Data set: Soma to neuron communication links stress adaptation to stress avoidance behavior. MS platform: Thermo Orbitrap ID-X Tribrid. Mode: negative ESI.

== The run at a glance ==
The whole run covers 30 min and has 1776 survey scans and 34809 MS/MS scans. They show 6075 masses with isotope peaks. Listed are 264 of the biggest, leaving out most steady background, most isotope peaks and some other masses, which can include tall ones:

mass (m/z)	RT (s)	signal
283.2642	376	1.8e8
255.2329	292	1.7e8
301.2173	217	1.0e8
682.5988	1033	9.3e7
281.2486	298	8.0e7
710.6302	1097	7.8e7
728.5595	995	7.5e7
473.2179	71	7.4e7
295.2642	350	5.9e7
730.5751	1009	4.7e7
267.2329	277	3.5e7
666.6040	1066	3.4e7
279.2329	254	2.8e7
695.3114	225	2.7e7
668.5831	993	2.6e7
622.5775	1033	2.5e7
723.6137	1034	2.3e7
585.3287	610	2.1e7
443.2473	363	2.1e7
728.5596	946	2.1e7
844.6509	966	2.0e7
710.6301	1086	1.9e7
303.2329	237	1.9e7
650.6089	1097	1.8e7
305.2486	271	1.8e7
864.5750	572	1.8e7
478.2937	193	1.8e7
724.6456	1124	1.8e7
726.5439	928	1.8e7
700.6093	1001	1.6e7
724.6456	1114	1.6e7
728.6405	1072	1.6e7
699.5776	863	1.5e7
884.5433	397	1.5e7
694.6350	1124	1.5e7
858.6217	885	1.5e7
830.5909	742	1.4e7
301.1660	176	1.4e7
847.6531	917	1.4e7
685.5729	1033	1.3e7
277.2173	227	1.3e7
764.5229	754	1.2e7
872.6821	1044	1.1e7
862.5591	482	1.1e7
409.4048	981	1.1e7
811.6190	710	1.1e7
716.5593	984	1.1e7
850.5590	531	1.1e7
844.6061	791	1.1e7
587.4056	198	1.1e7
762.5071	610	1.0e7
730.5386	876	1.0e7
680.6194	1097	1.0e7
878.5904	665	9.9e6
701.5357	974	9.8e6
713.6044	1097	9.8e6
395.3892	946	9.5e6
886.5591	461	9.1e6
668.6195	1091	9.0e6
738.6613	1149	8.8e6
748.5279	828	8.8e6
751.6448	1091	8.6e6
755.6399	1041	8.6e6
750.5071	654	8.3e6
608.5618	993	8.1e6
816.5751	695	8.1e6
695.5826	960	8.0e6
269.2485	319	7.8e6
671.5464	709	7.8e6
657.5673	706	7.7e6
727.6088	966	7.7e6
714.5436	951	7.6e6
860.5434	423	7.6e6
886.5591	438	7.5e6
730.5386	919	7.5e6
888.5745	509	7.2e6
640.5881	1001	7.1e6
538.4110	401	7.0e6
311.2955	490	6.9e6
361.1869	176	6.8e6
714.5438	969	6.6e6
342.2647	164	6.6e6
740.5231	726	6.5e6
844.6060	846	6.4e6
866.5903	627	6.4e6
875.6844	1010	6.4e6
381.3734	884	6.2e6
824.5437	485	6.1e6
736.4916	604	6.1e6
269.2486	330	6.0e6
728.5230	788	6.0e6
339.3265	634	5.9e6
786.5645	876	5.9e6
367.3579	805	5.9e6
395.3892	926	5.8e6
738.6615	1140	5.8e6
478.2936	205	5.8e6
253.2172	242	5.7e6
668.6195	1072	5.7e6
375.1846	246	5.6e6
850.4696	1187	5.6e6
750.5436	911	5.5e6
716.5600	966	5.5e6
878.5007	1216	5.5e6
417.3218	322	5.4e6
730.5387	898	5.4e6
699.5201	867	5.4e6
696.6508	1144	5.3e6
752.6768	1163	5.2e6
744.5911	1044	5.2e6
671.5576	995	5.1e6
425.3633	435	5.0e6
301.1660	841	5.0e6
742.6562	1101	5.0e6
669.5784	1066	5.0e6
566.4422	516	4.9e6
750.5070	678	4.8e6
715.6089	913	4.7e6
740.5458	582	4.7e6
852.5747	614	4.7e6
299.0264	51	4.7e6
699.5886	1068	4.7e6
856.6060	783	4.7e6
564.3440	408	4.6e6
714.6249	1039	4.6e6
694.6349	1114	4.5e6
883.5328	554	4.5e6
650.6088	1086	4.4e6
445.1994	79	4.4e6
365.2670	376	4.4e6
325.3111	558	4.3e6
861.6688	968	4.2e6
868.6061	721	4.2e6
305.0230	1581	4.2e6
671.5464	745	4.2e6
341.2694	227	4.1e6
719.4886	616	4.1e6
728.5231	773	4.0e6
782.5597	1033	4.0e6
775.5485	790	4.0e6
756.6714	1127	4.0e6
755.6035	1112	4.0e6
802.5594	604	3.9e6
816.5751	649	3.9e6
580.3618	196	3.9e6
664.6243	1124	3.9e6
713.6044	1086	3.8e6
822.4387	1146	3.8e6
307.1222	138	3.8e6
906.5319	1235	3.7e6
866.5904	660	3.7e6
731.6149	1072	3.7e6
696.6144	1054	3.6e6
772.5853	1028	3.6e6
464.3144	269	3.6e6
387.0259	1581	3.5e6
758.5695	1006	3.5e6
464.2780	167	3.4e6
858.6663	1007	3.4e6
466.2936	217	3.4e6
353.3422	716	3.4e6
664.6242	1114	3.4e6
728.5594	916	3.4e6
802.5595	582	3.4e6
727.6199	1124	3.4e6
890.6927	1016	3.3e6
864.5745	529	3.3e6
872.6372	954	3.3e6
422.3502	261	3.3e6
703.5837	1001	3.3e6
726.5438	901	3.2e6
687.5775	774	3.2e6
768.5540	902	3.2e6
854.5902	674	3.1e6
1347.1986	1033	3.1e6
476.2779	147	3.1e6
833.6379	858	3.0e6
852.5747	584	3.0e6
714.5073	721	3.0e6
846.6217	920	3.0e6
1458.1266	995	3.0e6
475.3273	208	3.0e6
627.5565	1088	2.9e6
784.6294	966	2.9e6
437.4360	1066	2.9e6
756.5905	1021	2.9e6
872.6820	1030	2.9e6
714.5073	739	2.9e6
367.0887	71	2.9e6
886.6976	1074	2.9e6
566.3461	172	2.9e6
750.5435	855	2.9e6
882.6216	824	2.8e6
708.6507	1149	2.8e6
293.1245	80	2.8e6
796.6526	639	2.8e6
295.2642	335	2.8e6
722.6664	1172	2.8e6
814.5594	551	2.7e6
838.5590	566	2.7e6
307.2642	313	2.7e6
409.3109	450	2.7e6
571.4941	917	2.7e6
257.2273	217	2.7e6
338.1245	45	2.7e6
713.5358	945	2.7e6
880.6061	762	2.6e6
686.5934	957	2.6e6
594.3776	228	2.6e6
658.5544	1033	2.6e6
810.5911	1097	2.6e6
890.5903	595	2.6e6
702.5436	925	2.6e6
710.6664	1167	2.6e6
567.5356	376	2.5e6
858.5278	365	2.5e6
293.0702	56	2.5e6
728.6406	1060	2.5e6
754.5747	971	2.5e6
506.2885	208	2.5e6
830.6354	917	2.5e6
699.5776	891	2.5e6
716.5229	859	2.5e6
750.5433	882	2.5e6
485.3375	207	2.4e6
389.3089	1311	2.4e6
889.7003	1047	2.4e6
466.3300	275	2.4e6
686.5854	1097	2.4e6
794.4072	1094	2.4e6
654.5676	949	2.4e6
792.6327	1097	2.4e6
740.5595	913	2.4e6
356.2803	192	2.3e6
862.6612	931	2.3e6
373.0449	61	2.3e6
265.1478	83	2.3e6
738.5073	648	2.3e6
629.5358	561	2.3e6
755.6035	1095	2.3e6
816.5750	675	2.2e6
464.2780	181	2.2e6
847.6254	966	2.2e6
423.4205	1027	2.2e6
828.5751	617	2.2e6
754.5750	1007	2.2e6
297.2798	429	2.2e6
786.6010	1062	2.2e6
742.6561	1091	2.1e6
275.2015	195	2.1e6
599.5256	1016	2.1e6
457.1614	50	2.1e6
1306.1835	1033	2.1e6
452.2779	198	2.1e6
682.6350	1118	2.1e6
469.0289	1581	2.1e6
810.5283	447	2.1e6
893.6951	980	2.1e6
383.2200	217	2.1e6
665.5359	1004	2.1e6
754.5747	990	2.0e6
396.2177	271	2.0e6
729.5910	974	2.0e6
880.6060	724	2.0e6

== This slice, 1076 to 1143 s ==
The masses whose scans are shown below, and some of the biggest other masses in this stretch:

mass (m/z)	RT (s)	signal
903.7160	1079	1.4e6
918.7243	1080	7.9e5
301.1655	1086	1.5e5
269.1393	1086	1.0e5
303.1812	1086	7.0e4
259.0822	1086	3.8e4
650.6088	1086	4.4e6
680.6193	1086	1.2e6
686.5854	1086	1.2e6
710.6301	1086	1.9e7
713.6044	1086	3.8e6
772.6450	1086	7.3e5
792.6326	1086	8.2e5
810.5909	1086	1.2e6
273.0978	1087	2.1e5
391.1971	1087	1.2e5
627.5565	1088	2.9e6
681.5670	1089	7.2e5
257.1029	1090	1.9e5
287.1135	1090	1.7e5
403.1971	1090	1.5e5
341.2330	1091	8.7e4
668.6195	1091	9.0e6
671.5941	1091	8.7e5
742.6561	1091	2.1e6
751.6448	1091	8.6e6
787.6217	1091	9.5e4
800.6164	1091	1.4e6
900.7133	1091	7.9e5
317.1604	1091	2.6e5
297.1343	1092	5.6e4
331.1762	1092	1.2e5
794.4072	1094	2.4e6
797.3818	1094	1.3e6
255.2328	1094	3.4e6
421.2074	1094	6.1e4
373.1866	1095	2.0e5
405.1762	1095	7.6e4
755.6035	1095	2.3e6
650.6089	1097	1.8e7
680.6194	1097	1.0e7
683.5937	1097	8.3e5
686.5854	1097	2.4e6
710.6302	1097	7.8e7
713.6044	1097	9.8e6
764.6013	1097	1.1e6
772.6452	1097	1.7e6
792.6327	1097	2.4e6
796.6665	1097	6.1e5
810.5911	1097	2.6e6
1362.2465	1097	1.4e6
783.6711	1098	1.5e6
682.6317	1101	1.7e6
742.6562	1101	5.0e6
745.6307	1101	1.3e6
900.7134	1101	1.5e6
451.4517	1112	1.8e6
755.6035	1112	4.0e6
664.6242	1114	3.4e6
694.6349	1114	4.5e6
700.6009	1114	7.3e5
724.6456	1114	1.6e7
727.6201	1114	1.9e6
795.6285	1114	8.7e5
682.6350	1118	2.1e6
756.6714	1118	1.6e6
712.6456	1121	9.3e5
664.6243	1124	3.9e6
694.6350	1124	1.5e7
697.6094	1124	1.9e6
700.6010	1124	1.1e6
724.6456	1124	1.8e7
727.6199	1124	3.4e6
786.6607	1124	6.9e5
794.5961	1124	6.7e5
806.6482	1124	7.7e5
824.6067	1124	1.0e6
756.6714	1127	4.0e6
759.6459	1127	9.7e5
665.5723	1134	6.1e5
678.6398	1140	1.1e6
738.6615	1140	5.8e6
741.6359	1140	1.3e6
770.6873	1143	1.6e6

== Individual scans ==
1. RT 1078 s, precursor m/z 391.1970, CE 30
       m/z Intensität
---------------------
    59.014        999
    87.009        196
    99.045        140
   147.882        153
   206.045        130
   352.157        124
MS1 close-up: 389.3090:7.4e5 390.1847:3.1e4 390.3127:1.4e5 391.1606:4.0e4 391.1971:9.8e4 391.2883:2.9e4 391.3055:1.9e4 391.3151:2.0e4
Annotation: Tentative composition C18H31O9-. Estimated probability 0.62. The spectrum may be mixed.
Peak formulas, by exact mass:
  59.014 C2H3O2-
  87.009 C3H3O3-
  99.045 C5H7O2-

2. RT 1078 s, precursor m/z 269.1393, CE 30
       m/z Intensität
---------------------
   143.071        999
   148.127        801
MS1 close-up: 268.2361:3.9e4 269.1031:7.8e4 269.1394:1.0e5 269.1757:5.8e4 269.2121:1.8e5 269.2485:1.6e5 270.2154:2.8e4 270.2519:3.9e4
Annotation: Tentative composition C14H21O5-. This scan alone may not settle the call. Estimated probability 0.78. The spectrum may be mixed.
Peak formulas, by exact mass:
  143.071 C7H11O3- (C7H10O2 lost)
  148.127 C11H16-•

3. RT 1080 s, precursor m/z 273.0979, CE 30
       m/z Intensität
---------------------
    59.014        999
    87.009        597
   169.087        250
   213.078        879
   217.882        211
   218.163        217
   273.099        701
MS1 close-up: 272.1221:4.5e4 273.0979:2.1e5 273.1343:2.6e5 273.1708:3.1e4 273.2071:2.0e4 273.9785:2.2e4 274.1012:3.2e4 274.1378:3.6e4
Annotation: The ion is C12H17O7-. Estimated probability 0.99.
Peak formulas, by exact mass:
  59.014 C2H3O2-
  87.009 C3H3O3- (C9H14O4 lost)
  169.087 C9H13O3- (C3H4O4 lost)
  213.078 C10H13O5- (C2H4O2 lost)
  273.099 C12H17O7- (precursor)

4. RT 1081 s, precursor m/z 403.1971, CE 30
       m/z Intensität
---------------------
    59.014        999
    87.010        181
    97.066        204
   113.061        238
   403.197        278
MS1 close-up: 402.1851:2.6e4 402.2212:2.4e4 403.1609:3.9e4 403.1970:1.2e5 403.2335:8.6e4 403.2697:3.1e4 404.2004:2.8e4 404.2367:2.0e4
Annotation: The ion is C19H31O9-. Estimated probability 0.99.
Peak formulas, by exact mass:
  59.014 C2H3O2-
  87.010 C3H3O3-
  97.066 C6H9O-
  113.061 C6H9O2-
  403.197 C19H31O9- (precursor)

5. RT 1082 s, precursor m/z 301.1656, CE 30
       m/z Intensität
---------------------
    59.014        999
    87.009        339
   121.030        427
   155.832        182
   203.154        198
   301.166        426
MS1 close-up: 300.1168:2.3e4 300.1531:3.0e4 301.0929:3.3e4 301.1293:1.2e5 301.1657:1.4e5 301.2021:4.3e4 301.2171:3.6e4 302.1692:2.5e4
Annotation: The ion is C15H25O6-. Estimated probability 0.98.
Peak formulas, by exact mass:
  59.014 C2H3O2-
  87.009 C3H3O3-
  121.030 C7H5O2-
  301.166 C15H25O6- (precursor)

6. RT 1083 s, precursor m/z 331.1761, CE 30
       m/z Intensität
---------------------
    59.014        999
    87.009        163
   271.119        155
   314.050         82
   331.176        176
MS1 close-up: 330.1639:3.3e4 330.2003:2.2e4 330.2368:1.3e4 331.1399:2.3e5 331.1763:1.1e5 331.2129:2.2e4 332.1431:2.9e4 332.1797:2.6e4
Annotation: The ion is C16H27O7-. Estimated probability 0.98.
Peak formulas, by exact mass:
  59.014 C2H3O2-
  87.009 C3H3O3-
  271.119 C13H19O6- (C3H8O lost)
  331.176 C16H27O7- (precursor)

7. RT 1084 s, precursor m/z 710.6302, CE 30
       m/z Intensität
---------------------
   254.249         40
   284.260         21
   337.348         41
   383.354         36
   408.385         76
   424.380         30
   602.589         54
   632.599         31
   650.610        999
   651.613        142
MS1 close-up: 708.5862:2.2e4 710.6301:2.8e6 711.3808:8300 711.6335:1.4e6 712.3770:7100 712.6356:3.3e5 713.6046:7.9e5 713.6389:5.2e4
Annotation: The ion is C43H84NO6-. Estimated probability 1.00.
Peak formulas, by exact mass:
  337.348 C23H45O-
  408.385 C26H50NO2-
  602.589 C40H76NO2- (C3H8O4 lost)
  650.610 C41H80NO4- (C2H4O2 lost)

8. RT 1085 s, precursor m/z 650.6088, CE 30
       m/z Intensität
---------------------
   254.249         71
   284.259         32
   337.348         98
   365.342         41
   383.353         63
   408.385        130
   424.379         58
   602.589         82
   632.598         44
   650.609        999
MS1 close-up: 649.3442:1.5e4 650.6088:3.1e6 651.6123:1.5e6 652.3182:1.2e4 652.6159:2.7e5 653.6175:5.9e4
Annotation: Elutes with scan 7, and the two masses fit one molecule, C41H81NO4, as [M+CH3COO]- there and [M-H]- here. The ion is then C41H80NO4-.
Peak formulas, by exact mass:
  254.249 C16H32NO-
  284.259 C17H34NO2-
  337.348 C23H45O-
  365.342 C24H45O2-
  383.353 C24H47O3-
  408.385 C26H50NO2-
  424.379 C26H50NO3-
  602.589 C40H76NO2- (CH4O2 lost)
  632.598 C41H78NO3- (H2O lost)
  650.609 C41H80NO4- (precursor)

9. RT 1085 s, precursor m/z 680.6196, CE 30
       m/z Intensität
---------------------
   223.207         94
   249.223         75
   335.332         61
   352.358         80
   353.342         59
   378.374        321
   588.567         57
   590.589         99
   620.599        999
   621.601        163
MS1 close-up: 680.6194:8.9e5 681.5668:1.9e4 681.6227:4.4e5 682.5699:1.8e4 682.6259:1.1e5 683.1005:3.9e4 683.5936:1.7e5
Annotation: The ion is C42H82NO5-. Estimated probability 1.00. Likely class: Sphingolipids.
Peak formulas, by exact mass:
  223.207 C15H27O-
  249.223 C17H29O-
  335.332 C23H43O-
  352.358 C23H46NO-
  353.342 C23H45O2-
  378.374 C25H48NO-
  590.589 C39H76NO2- (C3H6O3 lost)
  620.599 C40H78NO3- (C2H4O2 lost)

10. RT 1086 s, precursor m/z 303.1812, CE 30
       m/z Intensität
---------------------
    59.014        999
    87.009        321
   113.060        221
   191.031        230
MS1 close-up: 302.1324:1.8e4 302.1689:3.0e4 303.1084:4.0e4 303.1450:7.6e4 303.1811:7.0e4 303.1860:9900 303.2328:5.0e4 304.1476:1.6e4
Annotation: The ion is C15H27O6-. Estimated probability 0.95.
Peak formulas, by exact mass:
  59.014 C2H3O2-
  87.009 C3H3O3-
  113.060 C6H9O2- (C9H18O4 lost)

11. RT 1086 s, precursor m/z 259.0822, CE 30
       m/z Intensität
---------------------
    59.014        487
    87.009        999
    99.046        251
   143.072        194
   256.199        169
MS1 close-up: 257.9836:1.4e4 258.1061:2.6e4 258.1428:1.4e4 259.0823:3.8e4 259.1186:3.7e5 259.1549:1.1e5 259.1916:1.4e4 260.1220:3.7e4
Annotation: The ion is C11H15O7-. Estimated probability 0.98.
Peak formulas, by exact mass:
  59.014 C2H3O2-
  87.009 C3H3O3- (C8H12O4 lost)
  99.046 C5H7O2- (C6H8O5 lost)
  143.072 C7H11O3- (C4H4O4 lost)

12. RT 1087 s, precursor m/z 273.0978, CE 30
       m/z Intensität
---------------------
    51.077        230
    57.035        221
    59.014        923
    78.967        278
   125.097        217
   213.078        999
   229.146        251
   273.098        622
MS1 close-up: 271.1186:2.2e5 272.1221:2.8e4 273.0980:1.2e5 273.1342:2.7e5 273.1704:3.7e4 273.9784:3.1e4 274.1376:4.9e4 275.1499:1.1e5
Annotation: The ion is C12H17O7-. Estimated probability 0.98.
Peak formulas, by exact mass:
  57.035 C3H5O-
  59.014 C2H3O2-
  125.097 C8H13O- (C4H4O6 lost)
  213.078 C10H13O5- (C2H4O2 lost)
  273.098 C12H17O7- (precursor)

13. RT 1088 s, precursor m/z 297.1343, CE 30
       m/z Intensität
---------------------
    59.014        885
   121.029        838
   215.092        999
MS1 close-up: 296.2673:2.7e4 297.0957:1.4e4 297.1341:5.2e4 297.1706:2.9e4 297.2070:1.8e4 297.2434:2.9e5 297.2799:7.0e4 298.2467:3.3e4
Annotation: The ion is C15H21O6-. Estimated probability 0.97.
Peak formulas, by exact mass:
  59.014 C2H3O2-
  121.029 C7H5O2- (C8H16O4 lost)
  215.092 C10H15O5- (C5H6O lost)

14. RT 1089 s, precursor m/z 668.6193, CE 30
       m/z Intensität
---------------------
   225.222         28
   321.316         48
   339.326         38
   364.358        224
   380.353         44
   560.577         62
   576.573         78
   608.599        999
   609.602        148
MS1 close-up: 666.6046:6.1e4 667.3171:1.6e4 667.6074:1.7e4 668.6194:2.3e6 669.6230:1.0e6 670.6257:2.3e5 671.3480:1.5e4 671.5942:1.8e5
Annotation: Lipid Cer 39:0;O2 (C39H79NO3, [M+CH3COO]-); chains and positions are not fixed. Estimated probability 0.97.
Peak formulas, by exact mass:
  321.316 C22H41O-
  364.358 C24H46NO-
  380.353 C24H46NO2-
  560.577 C38H74NO- (C3H8O4 lost)
  576.573 C38H74NO2- (C3H8O3 lost)
  608.599 C39H78NO3- (C2H4O2 lost)

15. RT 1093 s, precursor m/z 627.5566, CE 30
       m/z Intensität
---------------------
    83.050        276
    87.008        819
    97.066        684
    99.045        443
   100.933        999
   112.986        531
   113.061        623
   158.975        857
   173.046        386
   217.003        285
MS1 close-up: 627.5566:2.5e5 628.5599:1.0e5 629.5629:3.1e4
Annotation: Not annotated.

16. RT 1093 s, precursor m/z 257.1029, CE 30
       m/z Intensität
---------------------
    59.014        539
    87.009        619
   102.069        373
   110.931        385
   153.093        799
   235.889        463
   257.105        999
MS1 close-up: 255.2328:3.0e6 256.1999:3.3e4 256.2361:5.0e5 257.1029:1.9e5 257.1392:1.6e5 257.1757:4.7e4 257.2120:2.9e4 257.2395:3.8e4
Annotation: Tentative composition C12H17O6-. Estimated probability 0.65. The spectrum may be mixed.
Peak formulas, by exact mass:
  59.014 C2H3O2- (C10H14O4 lost)
  87.009 C3H3O3- (C9H14O3 lost)
  153.093 C9H13O2- (C3H4O4 lost)
  257.105 C12H17O6- (precursor)

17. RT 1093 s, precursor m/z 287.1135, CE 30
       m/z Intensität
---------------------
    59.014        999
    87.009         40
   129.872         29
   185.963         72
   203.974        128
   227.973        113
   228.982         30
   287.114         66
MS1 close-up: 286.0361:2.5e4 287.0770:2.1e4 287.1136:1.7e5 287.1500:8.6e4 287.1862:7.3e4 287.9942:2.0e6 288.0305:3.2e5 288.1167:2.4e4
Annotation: Tentative composition C13H19O7-. Estimated probability 0.56. The spectrum may be mixed.
Peak formulas, by exact mass:
  59.014 C2H3O2-
  287.114 C13H19O7- (precursor)

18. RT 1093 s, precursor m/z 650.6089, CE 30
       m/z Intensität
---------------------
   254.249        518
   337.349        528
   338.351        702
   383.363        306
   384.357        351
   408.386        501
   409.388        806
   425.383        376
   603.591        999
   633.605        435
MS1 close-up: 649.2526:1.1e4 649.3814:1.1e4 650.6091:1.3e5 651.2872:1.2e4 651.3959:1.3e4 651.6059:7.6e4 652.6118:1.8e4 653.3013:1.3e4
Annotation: The ion is C41H80NO4-.

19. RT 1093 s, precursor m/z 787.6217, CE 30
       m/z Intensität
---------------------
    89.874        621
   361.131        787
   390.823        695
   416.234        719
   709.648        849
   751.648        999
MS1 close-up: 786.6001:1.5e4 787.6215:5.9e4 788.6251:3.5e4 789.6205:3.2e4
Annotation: Tentative composition C46H88ClO7-. Another ion of the same compound would help confirm this.

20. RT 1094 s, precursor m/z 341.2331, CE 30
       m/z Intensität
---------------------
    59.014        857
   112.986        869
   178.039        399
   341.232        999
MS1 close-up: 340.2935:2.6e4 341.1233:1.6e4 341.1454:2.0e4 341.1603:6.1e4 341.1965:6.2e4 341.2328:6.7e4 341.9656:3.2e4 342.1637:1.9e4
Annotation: Tentative composition C19H33O5-. This scan alone may not settle the call. The spectrum may be mixed.

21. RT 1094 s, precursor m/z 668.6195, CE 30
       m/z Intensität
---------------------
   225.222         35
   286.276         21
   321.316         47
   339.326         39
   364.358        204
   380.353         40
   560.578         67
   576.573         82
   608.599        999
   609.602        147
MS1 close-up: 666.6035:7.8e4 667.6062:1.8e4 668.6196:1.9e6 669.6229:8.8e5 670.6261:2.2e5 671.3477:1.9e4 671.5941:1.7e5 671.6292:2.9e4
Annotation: Lipid Cer 39:0;O2 (C39H79NO3, [M+CH3COO]-); chains and positions are not fixed. Estimated probability 0.97.
Peak formulas, by exact mass:
  321.316 C22H41O-
  364.358 C24H46NO-
  560.578 C38H74NO- (C3H8O4 lost)
  576.573 C38H74NO2- (C3H8O3 lost)
  608.599 C39H78NO3- (C2H4O2 lost)

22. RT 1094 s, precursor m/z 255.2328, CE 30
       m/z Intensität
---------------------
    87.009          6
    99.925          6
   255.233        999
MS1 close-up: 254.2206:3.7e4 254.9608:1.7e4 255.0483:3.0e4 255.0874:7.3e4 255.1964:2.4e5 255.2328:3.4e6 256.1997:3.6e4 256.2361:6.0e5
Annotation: Tentative composition C16H31O2-. This scan alone may not settle the call.

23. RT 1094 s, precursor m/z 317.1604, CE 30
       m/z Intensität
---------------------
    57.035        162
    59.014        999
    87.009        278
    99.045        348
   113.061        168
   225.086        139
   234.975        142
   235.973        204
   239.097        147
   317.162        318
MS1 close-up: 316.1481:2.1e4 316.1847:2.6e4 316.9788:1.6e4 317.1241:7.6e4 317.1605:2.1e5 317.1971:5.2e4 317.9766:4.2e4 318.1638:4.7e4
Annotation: Tentative composition C15H25O7-. Estimated probability 0.84.
Peak formulas, by exact mass:
  57.035 C3H5O-
  59.014 C2H3O2-
  87.009 C3H3O3-
  99.045 C5H7O2-
  113.061 C6H9O2-
  317.162 C15H25O7- (precursor)

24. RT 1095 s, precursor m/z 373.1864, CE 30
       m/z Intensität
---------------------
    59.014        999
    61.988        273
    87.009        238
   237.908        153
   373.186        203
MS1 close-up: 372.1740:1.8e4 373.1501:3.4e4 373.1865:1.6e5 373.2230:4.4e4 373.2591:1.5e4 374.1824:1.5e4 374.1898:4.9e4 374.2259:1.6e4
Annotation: Tentative composition C18H29O8-. Estimated probability 0.85.
Peak formulas, by exact mass:
  59.014 C2H3O2-
  87.009 C3H3O3-
  373.186 C18H29O8- (precursor)

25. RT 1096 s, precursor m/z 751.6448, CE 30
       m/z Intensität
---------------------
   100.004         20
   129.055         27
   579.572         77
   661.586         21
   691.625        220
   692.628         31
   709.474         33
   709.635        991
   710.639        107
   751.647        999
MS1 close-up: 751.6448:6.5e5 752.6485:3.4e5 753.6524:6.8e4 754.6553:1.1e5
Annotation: The ion is C46H87O7-. Estimated probability 0.96.
Peak formulas, by exact mass:
  579.572 C38H75O3- (C8H12O4 lost)
  691.625 C44H83O5- (C2H4O2 lost)
  709.635 C44H85O6- (C2H2O lost)
  751.647 C46H87O7- (precursor)

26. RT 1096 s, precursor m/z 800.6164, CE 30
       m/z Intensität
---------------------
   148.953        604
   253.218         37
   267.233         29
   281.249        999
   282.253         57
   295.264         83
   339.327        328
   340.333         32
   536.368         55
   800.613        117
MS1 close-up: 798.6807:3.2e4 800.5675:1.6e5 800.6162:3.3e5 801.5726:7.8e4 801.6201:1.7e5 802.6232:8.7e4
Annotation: phosphatidylethanolamine; PE 18:1_22:0; C45H88NO8P; [M-H]-.
Peak formulas, by exact mass:
  148.953 C2NO5P-•
  281.249 C18H33O2-
  295.264 C19H35O2-
  339.327 C22H43O2-
  800.613 C45H87NO8P- (precursor)

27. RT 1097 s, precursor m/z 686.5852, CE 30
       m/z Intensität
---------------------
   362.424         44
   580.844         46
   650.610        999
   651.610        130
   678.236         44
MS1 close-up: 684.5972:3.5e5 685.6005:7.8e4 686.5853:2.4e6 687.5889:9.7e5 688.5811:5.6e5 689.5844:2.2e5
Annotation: Comes out with scan 18, and together they fit one molecule, C41H81NO4, as [M-H]- there and [M+Cl]- here. Going by this scan only: Likely inorganic or metal-containing ion. Estimated probability 0.65.

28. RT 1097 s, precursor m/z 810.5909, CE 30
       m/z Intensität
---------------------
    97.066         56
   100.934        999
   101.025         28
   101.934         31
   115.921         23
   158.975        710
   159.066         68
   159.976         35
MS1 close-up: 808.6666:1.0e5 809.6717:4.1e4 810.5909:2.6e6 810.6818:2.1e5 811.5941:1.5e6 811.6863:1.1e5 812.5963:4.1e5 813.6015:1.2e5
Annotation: Not annotated.

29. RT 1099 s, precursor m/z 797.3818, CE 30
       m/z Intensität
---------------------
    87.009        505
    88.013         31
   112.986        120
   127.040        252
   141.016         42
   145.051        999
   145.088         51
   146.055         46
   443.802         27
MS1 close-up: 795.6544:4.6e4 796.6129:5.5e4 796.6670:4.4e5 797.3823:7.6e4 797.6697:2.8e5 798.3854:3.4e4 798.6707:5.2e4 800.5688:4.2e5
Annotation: Unassigned. The spectrum may be mixed.

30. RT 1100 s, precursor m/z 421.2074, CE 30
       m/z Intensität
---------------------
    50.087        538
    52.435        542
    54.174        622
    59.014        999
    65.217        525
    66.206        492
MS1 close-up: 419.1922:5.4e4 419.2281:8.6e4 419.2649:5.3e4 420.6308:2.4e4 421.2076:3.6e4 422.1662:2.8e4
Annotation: The ion is C19H33O10-. Another ion of the same compound would help confirm this. Some main peaks are unassigned, so the spectrum may be mixed.

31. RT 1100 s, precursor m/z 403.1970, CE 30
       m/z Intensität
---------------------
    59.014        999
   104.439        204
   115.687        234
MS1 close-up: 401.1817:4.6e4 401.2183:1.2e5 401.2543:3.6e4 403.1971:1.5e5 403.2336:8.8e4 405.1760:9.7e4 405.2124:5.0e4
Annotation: The ion is C19H31O9-. This scan alone may not settle the call. Estimated probability 0.95.
Peak formulas, by exact mass:
  59.014 C2H3O2-

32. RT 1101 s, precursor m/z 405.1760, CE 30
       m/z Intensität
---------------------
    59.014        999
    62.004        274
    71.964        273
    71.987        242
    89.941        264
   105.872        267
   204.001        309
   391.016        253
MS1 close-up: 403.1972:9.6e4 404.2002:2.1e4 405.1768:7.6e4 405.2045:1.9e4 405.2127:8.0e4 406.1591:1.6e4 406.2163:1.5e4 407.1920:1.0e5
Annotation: Tentative composition C18H29O10-. This scan alone may not settle the call. Some main peaks are unassigned, so the spectrum may be mixed. The spectrum may be mixed.

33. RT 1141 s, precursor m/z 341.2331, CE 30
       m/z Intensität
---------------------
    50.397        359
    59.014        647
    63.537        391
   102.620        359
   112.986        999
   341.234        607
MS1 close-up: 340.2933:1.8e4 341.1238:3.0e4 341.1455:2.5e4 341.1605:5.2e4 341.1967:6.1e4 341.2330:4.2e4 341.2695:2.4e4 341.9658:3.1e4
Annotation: Tentative composition C19H33O5-. Some main peaks are unassigned, so the spectrum may be mixed. The spectrum may be mixed.

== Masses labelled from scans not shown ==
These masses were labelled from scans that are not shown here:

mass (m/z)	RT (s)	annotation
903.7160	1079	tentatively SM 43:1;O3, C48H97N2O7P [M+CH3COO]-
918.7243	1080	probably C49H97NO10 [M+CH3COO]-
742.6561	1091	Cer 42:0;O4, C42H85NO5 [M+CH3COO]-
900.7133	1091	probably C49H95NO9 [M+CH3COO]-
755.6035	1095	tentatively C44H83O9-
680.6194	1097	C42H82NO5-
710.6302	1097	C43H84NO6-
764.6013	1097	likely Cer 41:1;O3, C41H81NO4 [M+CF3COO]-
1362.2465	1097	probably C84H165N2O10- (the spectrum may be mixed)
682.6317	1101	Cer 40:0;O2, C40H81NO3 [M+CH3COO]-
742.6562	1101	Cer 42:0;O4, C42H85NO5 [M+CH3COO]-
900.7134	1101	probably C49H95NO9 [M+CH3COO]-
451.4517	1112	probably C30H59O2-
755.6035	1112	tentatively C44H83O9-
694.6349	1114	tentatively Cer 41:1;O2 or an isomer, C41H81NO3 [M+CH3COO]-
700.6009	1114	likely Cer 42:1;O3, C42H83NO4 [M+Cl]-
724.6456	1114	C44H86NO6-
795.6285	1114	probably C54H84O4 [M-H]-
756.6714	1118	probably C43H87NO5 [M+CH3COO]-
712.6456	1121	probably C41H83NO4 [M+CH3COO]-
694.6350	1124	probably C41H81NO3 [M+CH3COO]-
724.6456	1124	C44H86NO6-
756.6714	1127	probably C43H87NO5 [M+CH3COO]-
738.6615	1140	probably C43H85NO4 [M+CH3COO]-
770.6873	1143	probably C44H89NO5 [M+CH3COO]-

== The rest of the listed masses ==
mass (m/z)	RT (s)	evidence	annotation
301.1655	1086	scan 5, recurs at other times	C15H25O6- (perhaps background, or a peak's tail)
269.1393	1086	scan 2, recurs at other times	tentatively C14H21O5- (the spectrum may be mixed) (perhaps background, or a peak's tail)
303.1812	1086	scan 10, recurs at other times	C15H27O6- (perhaps background, or a peak's tail)
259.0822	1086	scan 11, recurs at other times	C11H15O7- (perhaps background, or a peak's tail)
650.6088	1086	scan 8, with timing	probably [M-H]- of the molecule that gives 710.6301 (C41H81NO4)
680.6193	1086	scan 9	C42H82NO5-
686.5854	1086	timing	probably [M+Cl]- of the molecule that gives 710.6301 (C41H81NO4)
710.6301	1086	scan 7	C43H84NO6-, which with 650.6088, 686.5854 and 713.6044 fits [M+CH3COO]- of C41H81NO4
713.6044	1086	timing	probably [M+NO3]- of the molecule that gives 710.6301 (C41H81NO4)
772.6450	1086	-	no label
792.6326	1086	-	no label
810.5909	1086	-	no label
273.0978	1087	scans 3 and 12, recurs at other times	C12H17O7- (perhaps background, or a peak's tail)
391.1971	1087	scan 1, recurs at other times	tentatively C18H31O9- (the spectrum may be mixed) (perhaps background, or a peak's tail)
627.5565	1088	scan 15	no label
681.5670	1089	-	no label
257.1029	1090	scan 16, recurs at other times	tentatively C12H17O6- (the spectrum may be mixed) (perhaps background, or a peak's tail)
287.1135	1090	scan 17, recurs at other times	tentatively C13H19O7- (the spectrum may be mixed) (perhaps background, or a peak's tail)
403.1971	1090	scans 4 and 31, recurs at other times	C19H31O9- (perhaps background, or a peak's tail)
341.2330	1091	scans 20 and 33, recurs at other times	tentatively C19H33O5- (the spectrum may be mixed) (perhaps background, or a peak's tail)
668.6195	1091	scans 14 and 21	Cer 39:0;O2, C39H79NO3 [M+CH3COO]-
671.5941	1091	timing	probably [M+NO3]- of the molecule that gives 668.6195 (Cer 39:0;O2)
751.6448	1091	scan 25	C46H87O7-
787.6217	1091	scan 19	tentatively C46H88ClO7-
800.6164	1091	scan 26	PE 18:1_22:0, C45H88NO8P [M-H]-
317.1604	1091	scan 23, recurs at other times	tentatively C15H25O7- (perhaps background, or a peak's tail)
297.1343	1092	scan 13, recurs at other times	C15H21O6- (perhaps background, or a peak's tail)
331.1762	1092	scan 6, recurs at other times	C16H27O7- (perhaps background, or a peak's tail)
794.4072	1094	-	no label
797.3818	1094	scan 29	no label
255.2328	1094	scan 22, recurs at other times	tentatively C16H31O2- (perhaps background, or a peak's tail)
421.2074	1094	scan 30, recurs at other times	probably C19H33O10- (the spectrum may be mixed) (perhaps background, or a peak's tail)
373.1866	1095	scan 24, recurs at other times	tentatively C18H29O8- (perhaps background, or a peak's tail)
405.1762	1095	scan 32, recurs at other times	tentatively C18H29O10- (the spectrum may be mixed) (perhaps background, or a peak's tail)
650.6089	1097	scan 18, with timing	probably [M-H]- of the molecule that gives 764.6013 (likely Cer 41:1;O3)
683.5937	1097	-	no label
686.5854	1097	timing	probably [M+Cl]- of the molecule that gives 764.6013 (likely Cer 41:1;O3)
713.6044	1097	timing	probably [M+NO3]- of the molecule that gives 764.6013 (likely Cer 41:1;O3)
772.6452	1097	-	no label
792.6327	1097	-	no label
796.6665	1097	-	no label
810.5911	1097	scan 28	no label
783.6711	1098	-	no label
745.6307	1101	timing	probably [M+NO3]- of the molecule that gives 742.6562 (Cer 42:0;O4)
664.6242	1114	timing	probably [M-H]- of the molecule that gives 700.6009 (likely Cer 42:1;O3)
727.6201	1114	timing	probably [M+NO3]- of the molecule that gives 700.6009 (likely Cer 42:1;O3)
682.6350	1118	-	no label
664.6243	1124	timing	probably [M-H]- of the molecule that gives 724.6456 (C42H83NO4)
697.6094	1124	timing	probably [M+NO3]- of the molecule that gives 694.6350 (C41H81NO3)
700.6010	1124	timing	probably [M+Cl]- of the molecule that gives 724.6456 (C42H83NO4)
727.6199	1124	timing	probably [M+NO3]- of the molecule that gives 724.6456 (C42H83NO4)
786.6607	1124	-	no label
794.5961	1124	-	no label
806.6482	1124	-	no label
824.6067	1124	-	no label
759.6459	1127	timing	probably [M+NO3]- of the molecule that gives 756.6714 (C43H87NO5)
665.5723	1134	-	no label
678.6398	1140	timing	probably [M-H]- of the molecule that gives 738.6615 (C43H85NO4)
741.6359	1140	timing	probably [M+NO3]- of the molecule that gives 738.6615 (C43H85NO4)

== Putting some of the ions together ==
- At 1086 s, 4 masses probably come from one molecule, C41H81NO4: 710.6301 [M+CH3COO]-, 650.6088 [M-H]-, 686.5854 [M+Cl]- and 713.6044 [M+NO3]-.
- At 1091 s, 2 masses probably come from one molecule, Cer 39:0;O2 (C39H79NO3): 668.6195 [M+CH3COO]- and 671.5941 [M+NO3]-.
- At 1097 s, 4 masses probably come from one molecule, likely Cer 41:1;O3 (C41H81NO4): 764.6013 [M+CF3COO]-, 650.6089 [M-H]-, 686.5854 [M+Cl]- and 713.6044 [M+NO3]-.
- At 1101 s, 2 masses probably come from one molecule, Cer 42:0;O4 (C42H85NO5): 742.6562 [M+CH3COO]- and 745.6307 [M+NO3]-.
- At 1114 s, 3 masses probably come from one molecule, likely Cer 42:1;O3 (C42H83NO4): 700.6009 [M+Cl]-, 664.6242 [M-H]- and 727.6201 [M+NO3]-.
- At 1124 s, 2 masses probably come from one molecule, C41H81NO3: 694.6350 [M+CH3COO]- and 697.6094 [M+NO3]-.
- At 1124 s, 4 masses probably come from one molecule, C42H83NO4: 724.6456 [M+CH3COO]-, 664.6243 [M-H]-, 700.6010 [M+Cl]- and 727.6199 [M+NO3]-.
- At 1127 s, 2 masses probably come from one molecule, C43H87NO5: 756.6714 [M+CH3COO]- and 759.6459 [M+NO3]-.
- At 1140 s, 3 masses probably come from one molecule, C43H85NO4: 738.6615 [M+CH3COO]-, 678.6398 [M-H]- and 741.6359 [M+NO3]-.